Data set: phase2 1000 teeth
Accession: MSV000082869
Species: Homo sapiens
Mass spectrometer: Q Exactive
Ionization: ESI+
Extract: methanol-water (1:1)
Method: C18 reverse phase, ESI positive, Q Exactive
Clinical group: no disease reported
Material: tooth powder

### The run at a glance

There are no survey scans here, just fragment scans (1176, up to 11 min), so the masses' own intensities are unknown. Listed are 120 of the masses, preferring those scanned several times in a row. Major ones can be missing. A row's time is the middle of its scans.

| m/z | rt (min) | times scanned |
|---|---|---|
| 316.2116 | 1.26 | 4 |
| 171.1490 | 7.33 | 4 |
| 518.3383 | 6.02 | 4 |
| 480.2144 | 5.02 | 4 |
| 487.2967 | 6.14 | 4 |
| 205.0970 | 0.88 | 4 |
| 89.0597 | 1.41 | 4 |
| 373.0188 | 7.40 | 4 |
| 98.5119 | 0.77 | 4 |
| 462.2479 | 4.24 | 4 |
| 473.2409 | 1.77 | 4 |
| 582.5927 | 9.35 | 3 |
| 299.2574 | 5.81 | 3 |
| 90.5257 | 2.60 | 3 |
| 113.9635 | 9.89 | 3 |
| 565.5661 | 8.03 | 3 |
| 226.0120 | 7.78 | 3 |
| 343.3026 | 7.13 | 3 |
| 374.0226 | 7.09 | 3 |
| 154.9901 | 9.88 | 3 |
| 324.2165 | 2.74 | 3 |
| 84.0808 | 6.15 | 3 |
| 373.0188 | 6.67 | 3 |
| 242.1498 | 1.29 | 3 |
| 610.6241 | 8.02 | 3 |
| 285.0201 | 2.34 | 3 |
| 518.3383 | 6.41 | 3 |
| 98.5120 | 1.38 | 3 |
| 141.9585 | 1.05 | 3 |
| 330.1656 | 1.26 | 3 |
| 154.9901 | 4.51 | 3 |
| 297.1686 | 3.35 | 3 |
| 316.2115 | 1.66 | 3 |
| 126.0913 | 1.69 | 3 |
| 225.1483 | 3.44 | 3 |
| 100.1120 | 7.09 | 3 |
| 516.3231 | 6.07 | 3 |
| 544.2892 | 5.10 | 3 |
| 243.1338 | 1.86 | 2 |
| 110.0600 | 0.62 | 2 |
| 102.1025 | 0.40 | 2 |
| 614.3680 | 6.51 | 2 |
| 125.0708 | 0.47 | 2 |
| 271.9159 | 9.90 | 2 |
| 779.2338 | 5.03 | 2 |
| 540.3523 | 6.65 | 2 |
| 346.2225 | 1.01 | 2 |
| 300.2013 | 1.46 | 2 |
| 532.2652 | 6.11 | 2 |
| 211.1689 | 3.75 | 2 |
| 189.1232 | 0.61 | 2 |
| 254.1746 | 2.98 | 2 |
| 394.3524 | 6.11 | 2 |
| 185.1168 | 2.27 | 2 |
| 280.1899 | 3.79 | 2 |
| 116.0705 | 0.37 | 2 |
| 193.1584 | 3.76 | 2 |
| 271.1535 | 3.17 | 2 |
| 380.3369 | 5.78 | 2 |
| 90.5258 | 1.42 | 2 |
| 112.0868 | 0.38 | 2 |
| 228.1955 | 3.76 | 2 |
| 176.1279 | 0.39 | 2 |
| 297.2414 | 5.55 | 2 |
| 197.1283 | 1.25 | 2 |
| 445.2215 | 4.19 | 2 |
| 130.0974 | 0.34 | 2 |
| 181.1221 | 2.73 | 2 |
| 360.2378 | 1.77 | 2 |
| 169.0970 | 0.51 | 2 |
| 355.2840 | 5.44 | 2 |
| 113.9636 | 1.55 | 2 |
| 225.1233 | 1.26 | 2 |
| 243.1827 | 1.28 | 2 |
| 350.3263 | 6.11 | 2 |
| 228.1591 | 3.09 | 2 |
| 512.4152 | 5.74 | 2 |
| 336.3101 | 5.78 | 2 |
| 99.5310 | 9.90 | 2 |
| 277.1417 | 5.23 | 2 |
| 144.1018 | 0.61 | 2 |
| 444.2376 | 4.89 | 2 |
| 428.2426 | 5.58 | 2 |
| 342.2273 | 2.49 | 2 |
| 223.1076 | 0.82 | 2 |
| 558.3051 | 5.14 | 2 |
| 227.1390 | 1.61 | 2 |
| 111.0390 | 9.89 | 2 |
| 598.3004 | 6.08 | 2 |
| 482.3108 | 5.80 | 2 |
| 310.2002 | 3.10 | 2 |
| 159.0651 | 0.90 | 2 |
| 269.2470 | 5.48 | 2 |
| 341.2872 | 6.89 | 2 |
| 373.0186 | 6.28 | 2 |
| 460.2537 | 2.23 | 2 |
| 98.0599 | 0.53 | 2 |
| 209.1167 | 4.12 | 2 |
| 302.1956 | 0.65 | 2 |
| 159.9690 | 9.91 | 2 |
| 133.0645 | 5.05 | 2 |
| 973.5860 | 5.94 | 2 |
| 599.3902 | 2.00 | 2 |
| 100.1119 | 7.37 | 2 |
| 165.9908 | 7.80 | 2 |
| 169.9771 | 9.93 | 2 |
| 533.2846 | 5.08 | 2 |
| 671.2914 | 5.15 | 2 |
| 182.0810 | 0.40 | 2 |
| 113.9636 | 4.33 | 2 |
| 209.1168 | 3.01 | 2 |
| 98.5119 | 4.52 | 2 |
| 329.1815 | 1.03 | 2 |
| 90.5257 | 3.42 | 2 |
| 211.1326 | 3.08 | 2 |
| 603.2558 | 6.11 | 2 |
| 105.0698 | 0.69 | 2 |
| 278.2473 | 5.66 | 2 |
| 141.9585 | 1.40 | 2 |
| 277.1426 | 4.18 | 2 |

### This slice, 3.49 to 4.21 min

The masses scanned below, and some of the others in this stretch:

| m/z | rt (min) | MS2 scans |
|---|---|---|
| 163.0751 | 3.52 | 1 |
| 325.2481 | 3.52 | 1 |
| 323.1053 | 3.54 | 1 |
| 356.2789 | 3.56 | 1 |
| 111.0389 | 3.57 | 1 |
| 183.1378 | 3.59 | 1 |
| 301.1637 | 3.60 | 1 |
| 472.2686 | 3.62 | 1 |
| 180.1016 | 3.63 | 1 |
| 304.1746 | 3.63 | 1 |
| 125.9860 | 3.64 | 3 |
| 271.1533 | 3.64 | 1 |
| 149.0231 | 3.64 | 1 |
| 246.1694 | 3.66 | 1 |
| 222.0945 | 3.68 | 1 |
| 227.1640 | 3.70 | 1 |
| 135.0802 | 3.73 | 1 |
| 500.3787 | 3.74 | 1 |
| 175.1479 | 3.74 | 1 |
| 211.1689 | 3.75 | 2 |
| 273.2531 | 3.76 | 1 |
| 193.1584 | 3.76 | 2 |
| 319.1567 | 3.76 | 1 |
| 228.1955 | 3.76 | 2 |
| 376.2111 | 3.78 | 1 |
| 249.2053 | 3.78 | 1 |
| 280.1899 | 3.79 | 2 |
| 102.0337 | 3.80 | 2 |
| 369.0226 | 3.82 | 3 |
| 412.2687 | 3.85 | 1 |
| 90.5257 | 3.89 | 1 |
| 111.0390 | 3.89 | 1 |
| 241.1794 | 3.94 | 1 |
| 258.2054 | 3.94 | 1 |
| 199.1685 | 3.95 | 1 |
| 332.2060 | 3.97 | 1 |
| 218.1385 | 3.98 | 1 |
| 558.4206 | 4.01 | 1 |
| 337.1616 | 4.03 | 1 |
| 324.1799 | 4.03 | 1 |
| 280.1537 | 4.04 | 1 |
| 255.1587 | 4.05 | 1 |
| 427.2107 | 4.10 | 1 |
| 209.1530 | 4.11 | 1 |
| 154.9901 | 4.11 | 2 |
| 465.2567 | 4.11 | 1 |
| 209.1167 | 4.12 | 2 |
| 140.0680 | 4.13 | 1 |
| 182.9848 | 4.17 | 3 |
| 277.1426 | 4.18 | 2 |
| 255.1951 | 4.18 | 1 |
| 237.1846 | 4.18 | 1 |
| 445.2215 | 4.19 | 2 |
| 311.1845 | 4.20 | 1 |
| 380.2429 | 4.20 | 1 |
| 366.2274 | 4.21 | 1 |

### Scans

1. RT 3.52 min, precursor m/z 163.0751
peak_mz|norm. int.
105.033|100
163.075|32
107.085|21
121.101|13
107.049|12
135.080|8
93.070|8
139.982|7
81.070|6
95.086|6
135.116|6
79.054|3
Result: The ion is C10H11O2+.
Annotated peaks: 163.075 C10H11O2+ (precursor); 135.080 C9H11O+ (loss of CO); 107.085 C8H11+ (loss of C2O2); 107.049 C7H7O+ (loss of C3H4O); 105.033 C7H5O+ (loss of C3H6O); 93.070 C7H9+ (loss of C3H2O2); 81.070 C6H9+ (loss of C4H2O2)

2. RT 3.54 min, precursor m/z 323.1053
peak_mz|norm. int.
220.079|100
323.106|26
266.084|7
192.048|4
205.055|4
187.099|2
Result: Ion C15H19N2O4S+, likely [M+H]+ of C15H18N2O4S; structure open. Class: Carboxylic acids and derivatives.
Annotated peaks: 323.106 C15H19N2O4S+ (precursor); 266.084 C13H16NO3S+ (loss of C2H3NO); 220.079 C12H14NOS+ (loss of C3H5NO3); 192.048 C10H10NOS+ (loss of C5H9NO3)

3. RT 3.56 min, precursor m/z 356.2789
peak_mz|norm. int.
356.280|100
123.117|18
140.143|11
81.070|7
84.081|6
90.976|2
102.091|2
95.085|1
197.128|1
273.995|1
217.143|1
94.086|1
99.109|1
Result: The ion is C20H38NO4+.
Annotated peaks: 356.280 C20H38NO4+ (precursor); 217.143 C11H21O4+ (loss of C9H17N); 140.143 C9H18N+; 123.117 C9H15+; 102.091 C5H12NO+; 95.085 C7H11+; 84.081 C5H10N+; 81.070 C6H9+

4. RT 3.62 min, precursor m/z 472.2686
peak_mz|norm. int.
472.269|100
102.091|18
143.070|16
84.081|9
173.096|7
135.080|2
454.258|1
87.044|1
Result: The ion is C27H38NO6+.
Annotated peaks: 472.269 C27H38NO6+ (precursor); 454.258 C27H36NO5+ (loss of H2O); 173.096 C12H13O+; 143.070 C7H11O3+; 135.080 C9H11O+; 102.091 C5H12NO+; 87.044 C4H7O2+; 84.081 C5H10N+

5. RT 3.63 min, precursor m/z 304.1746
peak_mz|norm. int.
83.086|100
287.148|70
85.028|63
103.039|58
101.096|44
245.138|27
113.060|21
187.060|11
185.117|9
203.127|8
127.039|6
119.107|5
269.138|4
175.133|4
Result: Ion C14H26NO6+, likely [M+NH4]+ of C14H22O6; structure open.
Annotated peaks: 287.148 C14H23O6+ (loss of NH3); 245.138 C12H21O5+ (loss of C2H5NO); 203.127 C10H19O4+ (loss of C4H7NO2); 187.060 C8H11O5+ (loss of C6H15NO); 185.117 C10H17O3+ (loss of C4H9NO3); 127.039 C6H7O3+ (loss of C8H19NO3); 119.107 C6H15O2+ (loss of C8H11NO4); 113.060 C6H9O2+ (loss of C8H17NO4); 103.039 C4H7O3+; 101.096 C6H13O+; 85.028 C4H5O2+; 83.086 C6H11+
Structure candidates for C14H22O6 [M+NH4]+, most likely first: 6-(3-oxobutanoyloxy)hexyl 3-oxobutanoate, CC(=O)CC(=O)OCCCCCCOC(=O)CC(C)=O 0.44; [3-methyl-5-(3-oxobutanoyloxy)pentyl] 3-oxobutanoate, CC(=O)CC(=O)OCCC(C)CCOC(=O)CC(C)=O 0.08; [4-methyl-5-(3-oxobutanoyloxy)pentyl] 3-oxobutanoate, CC(=O)CC(=O)OCCCC(C)COC(=O)CC(C)=O 0.03; something else 0.45

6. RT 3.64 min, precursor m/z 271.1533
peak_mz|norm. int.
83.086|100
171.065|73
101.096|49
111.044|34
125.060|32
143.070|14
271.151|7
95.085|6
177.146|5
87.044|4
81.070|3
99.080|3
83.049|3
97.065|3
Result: Best ion formula, uncertain: C14H23O5+.
Annotated peaks: 271.151 C14H23O5+ (precursor); 171.065 C8H11O4+ (loss of C6H12O); 143.070 C7H11O3+ (loss of C7H12O2); 125.060 C7H9O2+ (loss of C7H14O3); 111.044 C6H7O2+ (loss of C8H16O3); 101.096 C6H13O+ (loss of C8H10O4); 95.085 C7H11+ (loss of C7H12O5); 87.044 C4H7O2+ (loss of C10H16O3); 83.086 C6H11+ (loss of C8H12O5)

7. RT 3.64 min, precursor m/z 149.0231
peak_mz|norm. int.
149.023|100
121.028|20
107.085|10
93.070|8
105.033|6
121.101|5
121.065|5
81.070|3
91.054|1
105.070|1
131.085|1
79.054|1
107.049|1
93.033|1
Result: The ion is C8H5O3+.

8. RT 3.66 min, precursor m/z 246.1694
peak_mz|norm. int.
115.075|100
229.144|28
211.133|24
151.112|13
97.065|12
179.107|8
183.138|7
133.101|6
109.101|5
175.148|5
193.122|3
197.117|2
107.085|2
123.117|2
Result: The ion is C12H24NO4+.
Annotated peaks: 229.144 C12H21O4+ (loss of NH3); 211.133 C12H19O3+ (loss of H2O + NH3); 183.138 C11H19O2+ (loss of CH5NO2); 179.107 C11H15O2+; 151.112 C10H15O+; 133.101 C10H13+; 115.075 C6H11O2+ (loss of C6H13NO2); 109.101 C8H13+ (loss of C4H11NO4); 97.065 C6H9O+ (loss of C6H15NO3)

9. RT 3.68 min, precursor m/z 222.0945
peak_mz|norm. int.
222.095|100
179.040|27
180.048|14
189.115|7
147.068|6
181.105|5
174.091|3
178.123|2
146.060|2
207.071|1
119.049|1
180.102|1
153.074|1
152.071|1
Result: Ion C12H16NOS+, likely [M+H]+ of C12H15NOS; structure open.
Annotated peaks: 222.095 C12H16NOS+ (precursor); 189.115 C12H15NO+•; 180.048 C9H10NOS+ (loss of C3H6); 179.040 C9H9NOS+•; 178.123 C11H16NO+ (loss of CS); 174.091 C11H12NO+ (loss of CH4S); 147.068 C9H9NO+•; 146.060 C9H8NO+ (loss of C3H8S); 119.049 C8H7O+ (loss of C4H9NS)

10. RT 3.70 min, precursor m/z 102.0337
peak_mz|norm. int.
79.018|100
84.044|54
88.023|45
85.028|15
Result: The ion is C7H4N+. This ion alone may not settle the call. Much of the strong signal is not assigned to this ion.

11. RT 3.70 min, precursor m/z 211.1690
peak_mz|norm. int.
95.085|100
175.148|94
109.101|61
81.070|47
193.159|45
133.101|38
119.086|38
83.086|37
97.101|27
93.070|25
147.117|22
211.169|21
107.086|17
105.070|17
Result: Level 3: related to the [M+H-H2O]+ ion of 3-hydroxylauric acid, CCCCCCCCCC(O)CC(=O)O, with +C (+12.0000 Da). (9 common, 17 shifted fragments) Ion formula C13H23O2+. The link is tentative.
Annotated peaks: 211.169 C13H23O2+ (precursor); 193.159 C13H21O+ (loss of H2O); 175.148 C13H19+ (loss of 2 H2O); 147.117 C11H15+; 133.101 C10H13+; 109.101 C8H13+ (loss of C5H10O2); 107.086 C8H11+ (loss of C5H12O2); 105.070 C8H9+; 97.101 C7H13+ (loss of C6H10O2); 95.085 C7H11+ (loss of C6H12O2); 93.070 C7H9+ (loss of C6H14O2); 83.086 C6H11+ (loss of C7H12O2); 81.070 C6H9+ (loss of C7H14O2)

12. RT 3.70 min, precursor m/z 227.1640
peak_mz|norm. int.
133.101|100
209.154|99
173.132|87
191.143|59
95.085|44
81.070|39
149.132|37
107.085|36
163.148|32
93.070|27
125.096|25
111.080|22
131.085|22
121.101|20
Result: The ion is C13H23O3+.
Annotated peaks: 209.154 C13H21O2+ (loss of H2O); 191.143 C13H19O+ (loss of 2 H2O); 173.132 C13H17+ (loss of 3 H2O); 163.148 C12H19+ (loss of CH2O2 + H2O); 149.132 C11H17+ (loss of C2H6O3); 133.101 C10H13+; 131.085 C10H11+; 125.096 C8H13O+ (loss of C5H10O2); 121.101 C9H13+ (loss of C4H10O3); 111.080 C7H11O+ (loss of C6H12O2); 107.085 C8H11+ (loss of C5H12O3); 95.085 C7H11+ (loss of C6H12O3); 93.070 C7H9+ (loss of C6H14O3); 81.070 C6H9+ (loss of C7H14O3)

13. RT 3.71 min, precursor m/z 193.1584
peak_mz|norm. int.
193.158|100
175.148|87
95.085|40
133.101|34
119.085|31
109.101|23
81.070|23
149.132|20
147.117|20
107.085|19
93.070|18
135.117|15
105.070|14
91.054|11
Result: The ion is C13H21O+. Possibly formed in the source.
Annotated peaks: 193.158 C13H21O+ (precursor); 175.148 C13H19+ (loss of H2O); 149.132 C11H17+ (loss of C2H4O); 147.117 C11H15+ (loss of C2H6O); 135.117 C10H15+ (loss of C3H6O); 133.101 C10H13+ (loss of C3H8O); 119.085 C9H11+ (loss of C4H10O); 109.101 C8H13+ (loss of C5H8O); 107.085 C8H11+ (loss of C5H10O); 105.070 C8H9+ (loss of C5H12O); 95.085 C7H11+ (loss of C6H10O); 93.070 C7H9+ (loss of C6H12O); 91.054 C7H7+ (loss of C6H14O); 81.070 C6H9+ (loss of C7H12O)

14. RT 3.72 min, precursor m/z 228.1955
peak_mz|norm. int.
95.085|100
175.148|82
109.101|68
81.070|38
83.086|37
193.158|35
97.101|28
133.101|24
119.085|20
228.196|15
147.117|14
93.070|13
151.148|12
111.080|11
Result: The ion is C13H26NO2+. Class: Fatty Acyls.
Annotated peaks: 228.196 C13H26NO2+ (precursor); 193.158 C13H21O+ (loss of H2O + NH3); 175.148 C13H19+ (loss of 2 H2O + NH3); 151.148 C11H19+ (loss of C2H7NO2); 147.117 C11H15+; 133.101 C10H13+; 119.085 C9H11+; 111.080 C7H11O+ (loss of C6H15NO); 109.101 C8H13+ (loss of C5H13NO2); 97.101 C7H13+ (loss of C6H13NO2); 95.085 C7H11+ (loss of C6H15NO2); 93.070 C7H9+; 83.086 C6H11+ (loss of C7H15NO2); 81.070 C6H9+ (loss of C7H17NO2)

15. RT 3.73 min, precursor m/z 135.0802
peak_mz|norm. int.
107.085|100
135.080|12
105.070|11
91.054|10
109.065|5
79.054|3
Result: The ion is C9H11O+. Class: Benzene and substituted derivatives. Possibly formed in the source.
Annotated peaks: 135.080 C9H11O+ (precursor); 109.065 C7H9O+ (loss of C2H2); 107.085 C8H11+ (loss of CO); 105.070 C8H9+ (loss of CH2O); 91.054 C7H7+ (loss of C2H4O)

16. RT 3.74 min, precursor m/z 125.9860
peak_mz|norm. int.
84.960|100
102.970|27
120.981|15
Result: Probably not a sample metabolite as such: calcium adduct ion, CaC3H4NO2+.

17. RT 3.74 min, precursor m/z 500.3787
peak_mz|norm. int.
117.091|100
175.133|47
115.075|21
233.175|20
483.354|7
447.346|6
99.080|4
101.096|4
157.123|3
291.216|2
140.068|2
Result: Likely PPG (8), CC(O)COC(C)COC(C)COC(C)COC(C)COC(C)COC(C)COC(C)CO (C24H50O9, [M+NH4]+). Class: Organooxygen compounds.
Annotated peaks: 483.354 C24H51O9+ (loss of NH3); 233.175 C12H25O4+; 175.133 C9H19O3+; 117.091 C6H13O2+; 115.075 C6H11O2+
Structure candidates for C24H50O9 [M+NH4]+, most likely first: PPG (8), CC(O)COC(C)COC(C)COC(C)COC(C)COC(C)COC(C)COC(C)CO 0.77; OCCCOCCCOCCCOCCCOCCCOCCCOCCCOCCCO 0.05; CC(O)COC(C)COC(C)COC(C)COCC(C)OCC(C)OCC(C)OCC(C)O 0.04; something else 0.14

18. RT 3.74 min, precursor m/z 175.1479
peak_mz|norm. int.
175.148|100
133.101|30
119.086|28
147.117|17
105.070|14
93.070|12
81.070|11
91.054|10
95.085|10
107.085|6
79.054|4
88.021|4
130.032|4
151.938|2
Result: The ion is C13H19+.
Annotated peaks: 175.148 C13H19+ (precursor); 147.117 C11H15+ (loss of C2H4); 133.101 C10H13+ (loss of C3H6); 119.086 C9H11+ (loss of C4H8); 107.085 C8H11+ (loss of C5H8); 105.070 C8H9+ (loss of C5H10); 95.085 C7H11+ (loss of C6H8); 93.070 C7H9+ (loss of C6H10); 91.054 C7H7+ (loss of C6H12); 81.070 C6H9+ (loss of C7H10); 79.054 C6H7+ (loss of C7H12)
Structure candidates for C13H20O [M+H-H2O]+, most likely first: 2,5,5-trimethyl-1,3,6,7-tetrahydronaphthalen-2-ol, CC1(O)CC=C2C(=CCCC2(C)C)C1 0.12; CC1=CC2=CC(O)CC(C)(C)C2CC1 (in silico) 0.03; something else 0.85

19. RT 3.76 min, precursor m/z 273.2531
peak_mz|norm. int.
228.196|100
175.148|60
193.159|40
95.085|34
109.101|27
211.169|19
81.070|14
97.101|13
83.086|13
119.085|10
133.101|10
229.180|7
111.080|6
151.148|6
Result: Mass differences fit C2H7N to 228.196. Fragments with one fitting formula: 97.101 C7H13+, 83.086 C6H11+. Candidate ion formulas, none certain: C15H33N2O2+, score 0.10. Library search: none.

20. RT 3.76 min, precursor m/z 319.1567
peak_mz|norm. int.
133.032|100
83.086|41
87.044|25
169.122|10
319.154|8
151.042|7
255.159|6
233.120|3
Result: Candidate ion formulas, none certain: C15H27O5S+, score 0.87. If right, neutral C15H26O5S, [M+H]+. Under C15H27O5S+: assigned product ions: 255.159 C14H23O4+, 169.122 C10H17O2+, 151.042 C5H11O3S+, 133.032 C5H9O2S+, 87.044 C4H7O2+, 83.086 C6H11+. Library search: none.

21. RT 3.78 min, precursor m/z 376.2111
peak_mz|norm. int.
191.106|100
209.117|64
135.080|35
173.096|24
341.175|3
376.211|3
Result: [M+NH4]+, C21H26O5, C(Oc1ccc(C(C)(C)c2ccc(OCC3CO3)cc2)cc1)C(O)CO, Bisphenol A (2,3-dihydroxypropyl) glycidyl ether [level 2].
Annotated peaks: 376.211 C21H30NO5+ (precursor); 209.117 C12H17O3+ (loss of C9H13NO2); 191.106 C12H15O2+ (loss of C9H15NO3); 173.096 C12H13O+; 135.080 C9H11O+

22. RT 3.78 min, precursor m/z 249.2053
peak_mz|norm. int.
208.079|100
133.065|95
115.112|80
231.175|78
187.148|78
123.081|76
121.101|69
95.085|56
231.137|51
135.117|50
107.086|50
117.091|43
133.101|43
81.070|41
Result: Best ion formula, uncertain: C13H29O4+.
Annotated peaks: 135.117 C10H15+; 133.101 C10H13+; 123.081 C8H11O+; 121.101 C9H13+; 117.091 C6H13O2+ (loss of C7H16O2); 115.112 C7H15O+ (loss of C6H14O3); 107.086 C8H11+; 95.085 C7H11+; 81.070 C6H9+

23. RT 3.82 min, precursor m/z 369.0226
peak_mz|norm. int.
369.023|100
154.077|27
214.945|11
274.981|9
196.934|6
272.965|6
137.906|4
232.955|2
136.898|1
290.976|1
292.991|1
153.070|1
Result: Reads as inorganic or metal-containing ion.

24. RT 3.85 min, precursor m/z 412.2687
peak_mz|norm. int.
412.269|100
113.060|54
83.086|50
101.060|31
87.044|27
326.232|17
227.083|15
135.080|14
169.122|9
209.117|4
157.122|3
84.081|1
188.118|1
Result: Best ion formula, uncertain: C22H38NO6+.
Annotated peaks: 412.269 C22H38NO6+ (precursor); 326.232 C18H32NO4+ (loss of C4H6O2); 209.117 C12H17O3+; 169.122 C10H17O2+; 157.122 C9H17O2+; 135.080 C9H11O+; 113.060 C6H9O2+; 101.060 C5H9O2+; 87.044 C4H7O2+; 83.086 C6H11+

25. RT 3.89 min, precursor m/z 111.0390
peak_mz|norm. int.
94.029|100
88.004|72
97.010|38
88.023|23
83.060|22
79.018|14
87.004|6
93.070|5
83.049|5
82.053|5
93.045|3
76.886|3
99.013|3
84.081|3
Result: No formula scored well. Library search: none.

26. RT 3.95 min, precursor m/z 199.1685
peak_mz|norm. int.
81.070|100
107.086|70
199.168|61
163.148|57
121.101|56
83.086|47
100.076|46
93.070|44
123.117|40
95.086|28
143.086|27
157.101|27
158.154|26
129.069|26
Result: Mass differences fit 2 H2O to 163.148. Fragments with one fitting formula: 158.154 C9H20NO+, 123.117 C9H15+, 95.086 C7H11+, 83.086 C6H11+, 81.070 C6H9+. No formula scored well. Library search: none.

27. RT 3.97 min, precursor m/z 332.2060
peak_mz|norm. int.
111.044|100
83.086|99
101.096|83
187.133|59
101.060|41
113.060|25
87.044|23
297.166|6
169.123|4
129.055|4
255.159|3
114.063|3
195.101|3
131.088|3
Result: Best ion formula, uncertain: C16H30NO6+.
Annotated peaks: 187.133 C10H19O3+ (loss of C6H11NO3); 113.060 C6H9O2+; 111.044 C6H7O2+; 101.096 C6H13O+; 101.060 C5H9O2+; 87.044 C4H7O2+; 83.086 C6H11+

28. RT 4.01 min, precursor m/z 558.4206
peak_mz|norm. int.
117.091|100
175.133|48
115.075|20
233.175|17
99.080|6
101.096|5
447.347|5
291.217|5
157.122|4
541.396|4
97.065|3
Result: Tentatively PPG (9), CC(O)COC(C)COC(C)COC(C)COC(C)COC(C)COC(C)COC(C)COC(C)CO (C27H56O10, [M+NH4]+).
Annotated peaks: 291.217 C15H31O5+; 233.175 C12H25O4+; 175.133 C9H19O3+; 117.091 C6H13O2+; 115.075 C6H11O2+; 101.096 C6H13O+; 99.080 C6H11O+
Structure candidates for C27H56O10 [M+NH4]+, most likely first: PPG (9), CC(O)COC(C)COC(C)COC(C)COC(C)COC(C)COC(C)COC(C)COC(C)CO 0.67; something else 0.33

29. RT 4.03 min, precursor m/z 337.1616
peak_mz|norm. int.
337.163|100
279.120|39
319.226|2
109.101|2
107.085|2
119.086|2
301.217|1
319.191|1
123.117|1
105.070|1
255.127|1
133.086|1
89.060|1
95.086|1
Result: Best ion formula, uncertain: C16H26NaO6+.
Annotated peaks: 337.163 C16H26NaO6+ (precursor); 279.120 C13H20NaO5+ (loss of C3H6O); 109.101 C8H13+; 107.085 C8H11+

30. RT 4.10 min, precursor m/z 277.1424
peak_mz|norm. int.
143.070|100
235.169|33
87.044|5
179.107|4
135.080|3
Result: Best ion formula, uncertain: C16H21O4+. Possibly formed in the source.
Annotated peaks: 179.107 C11H15O2+ (loss of C5H6O2); 143.070 C7H11O3+ (loss of C9H10O); 87.044 C4H7O2+ (loss of C12H14O2)

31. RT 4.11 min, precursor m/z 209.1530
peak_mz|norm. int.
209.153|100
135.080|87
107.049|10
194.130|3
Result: Ion C13H21O2+, likely [M+H]+ of C13H20O2; structure open.
Annotated peaks: 209.153 C13H21O2+ (precursor); 135.080 C9H11O+ (loss of C4H10O); 107.049 C7H7O+ (loss of C6H14O)

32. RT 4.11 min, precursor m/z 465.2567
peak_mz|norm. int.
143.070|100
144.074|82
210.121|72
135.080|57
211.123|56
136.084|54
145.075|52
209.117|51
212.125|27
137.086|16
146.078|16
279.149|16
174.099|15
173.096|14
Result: Fragments with one fitting formula: 143.070 C7H11O3+, 135.080 C9H11O+. No formula scored well. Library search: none.

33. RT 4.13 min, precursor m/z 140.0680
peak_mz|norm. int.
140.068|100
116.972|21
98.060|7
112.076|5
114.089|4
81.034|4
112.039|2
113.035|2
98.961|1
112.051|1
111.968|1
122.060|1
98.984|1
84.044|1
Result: Fragments with one fitting formula: 112.051 C4H6N3O+, 98.060 C5H8NO+. No formula scored well. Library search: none.

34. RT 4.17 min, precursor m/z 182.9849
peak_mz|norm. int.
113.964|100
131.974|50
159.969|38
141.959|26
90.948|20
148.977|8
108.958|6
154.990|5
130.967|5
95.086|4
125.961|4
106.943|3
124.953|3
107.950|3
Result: Reads as inorganic or metal-containing ion.

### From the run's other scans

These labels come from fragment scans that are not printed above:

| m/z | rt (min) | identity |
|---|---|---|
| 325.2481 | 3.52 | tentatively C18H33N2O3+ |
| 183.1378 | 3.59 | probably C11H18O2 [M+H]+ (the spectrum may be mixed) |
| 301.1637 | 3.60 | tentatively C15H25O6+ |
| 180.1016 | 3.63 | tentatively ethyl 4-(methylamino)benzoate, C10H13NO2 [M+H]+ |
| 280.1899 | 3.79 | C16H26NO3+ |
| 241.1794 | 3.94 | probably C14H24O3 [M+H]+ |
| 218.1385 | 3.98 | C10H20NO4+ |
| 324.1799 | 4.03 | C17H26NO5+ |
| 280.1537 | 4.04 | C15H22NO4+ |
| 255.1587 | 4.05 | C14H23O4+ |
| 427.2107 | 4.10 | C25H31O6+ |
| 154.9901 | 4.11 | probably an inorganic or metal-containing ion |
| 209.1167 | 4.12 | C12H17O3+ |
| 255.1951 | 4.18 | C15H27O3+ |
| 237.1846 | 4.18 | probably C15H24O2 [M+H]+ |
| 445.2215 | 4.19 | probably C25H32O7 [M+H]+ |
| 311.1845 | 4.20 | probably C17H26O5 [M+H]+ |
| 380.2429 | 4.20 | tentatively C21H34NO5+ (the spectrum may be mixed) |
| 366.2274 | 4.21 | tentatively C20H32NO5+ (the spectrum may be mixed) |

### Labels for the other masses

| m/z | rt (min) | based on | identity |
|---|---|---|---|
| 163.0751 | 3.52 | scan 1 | C10H11O2+ |
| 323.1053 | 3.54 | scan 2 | probably C15H18N2O4S [M+H]+ |
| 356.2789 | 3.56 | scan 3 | C20H38NO4+ |
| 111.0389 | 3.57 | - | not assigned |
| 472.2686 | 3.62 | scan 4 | C27H38NO6+ |
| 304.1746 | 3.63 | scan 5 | probably C14H22O6 [M+NH4]+ |
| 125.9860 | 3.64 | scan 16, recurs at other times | probably a calcium adduct ion (perhaps background, or a peak's tail) |
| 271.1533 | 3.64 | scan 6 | tentatively C14H23O5+ |
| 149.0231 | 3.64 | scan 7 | probably C8H5O3+ |
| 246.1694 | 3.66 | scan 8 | C12H24NO4+ |
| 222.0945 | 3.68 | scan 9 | probably C12H15NOS [M+H]+ |
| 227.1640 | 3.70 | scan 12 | C13H23O3+ |
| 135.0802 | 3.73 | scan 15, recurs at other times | C9H11O+ (perhaps background, or a peak's tail) |
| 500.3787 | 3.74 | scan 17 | likely PPG (8), C24H50O9 [M+NH4]+, usually a lab contaminant |
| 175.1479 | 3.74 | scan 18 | C13H19+ |
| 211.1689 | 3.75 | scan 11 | C13H23O2+ |
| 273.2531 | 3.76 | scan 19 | not assigned |
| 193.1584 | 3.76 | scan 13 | C13H21O+ |
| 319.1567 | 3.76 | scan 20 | not assigned |
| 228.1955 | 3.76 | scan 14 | C13H26NO2+ |
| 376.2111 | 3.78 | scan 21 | putatively Bisphenol A (2,3-dihydroxypropyl) glycidyl ether, C21H26O5 [M+NH4]+, usually a lab contaminant |
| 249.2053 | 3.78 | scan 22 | tentatively C13H29O4+ |
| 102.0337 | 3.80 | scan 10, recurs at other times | probably C7H4N+ (the spectrum may be mixed) (perhaps background, or a peak's tail) |
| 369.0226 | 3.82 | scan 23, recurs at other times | probably an inorganic or metal-containing ion (perhaps background, or a peak's tail) |
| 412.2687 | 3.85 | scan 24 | tentatively C22H38NO6+ |
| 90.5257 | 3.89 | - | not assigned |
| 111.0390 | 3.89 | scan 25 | not assigned |
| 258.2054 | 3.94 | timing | probably [M+NH4]+ of the molecule that gives 241.1794 (C14H24O3) |
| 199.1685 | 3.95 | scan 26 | not assigned |
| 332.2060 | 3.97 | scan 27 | tentatively C16H30NO6+ |
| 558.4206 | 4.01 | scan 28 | tentatively PPG (9), C27H56O10 [M+NH4]+, usually a lab contaminant |
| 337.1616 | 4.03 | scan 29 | tentatively C16H26NaO6+ |
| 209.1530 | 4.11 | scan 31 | probably C13H20O2 [M+H]+ |
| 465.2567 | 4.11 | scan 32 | not assigned |
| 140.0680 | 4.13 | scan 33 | not assigned |
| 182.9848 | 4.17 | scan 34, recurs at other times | probably an inorganic or metal-containing ion (perhaps background, or a peak's tail) |
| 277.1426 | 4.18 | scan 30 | tentatively C16H21O4+ |

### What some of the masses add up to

- At 3.94 min, 2 masses probably come from one molecule, C14H24O3: 241.1794 [M+H]+ and 258.2054 [M+NH4]+.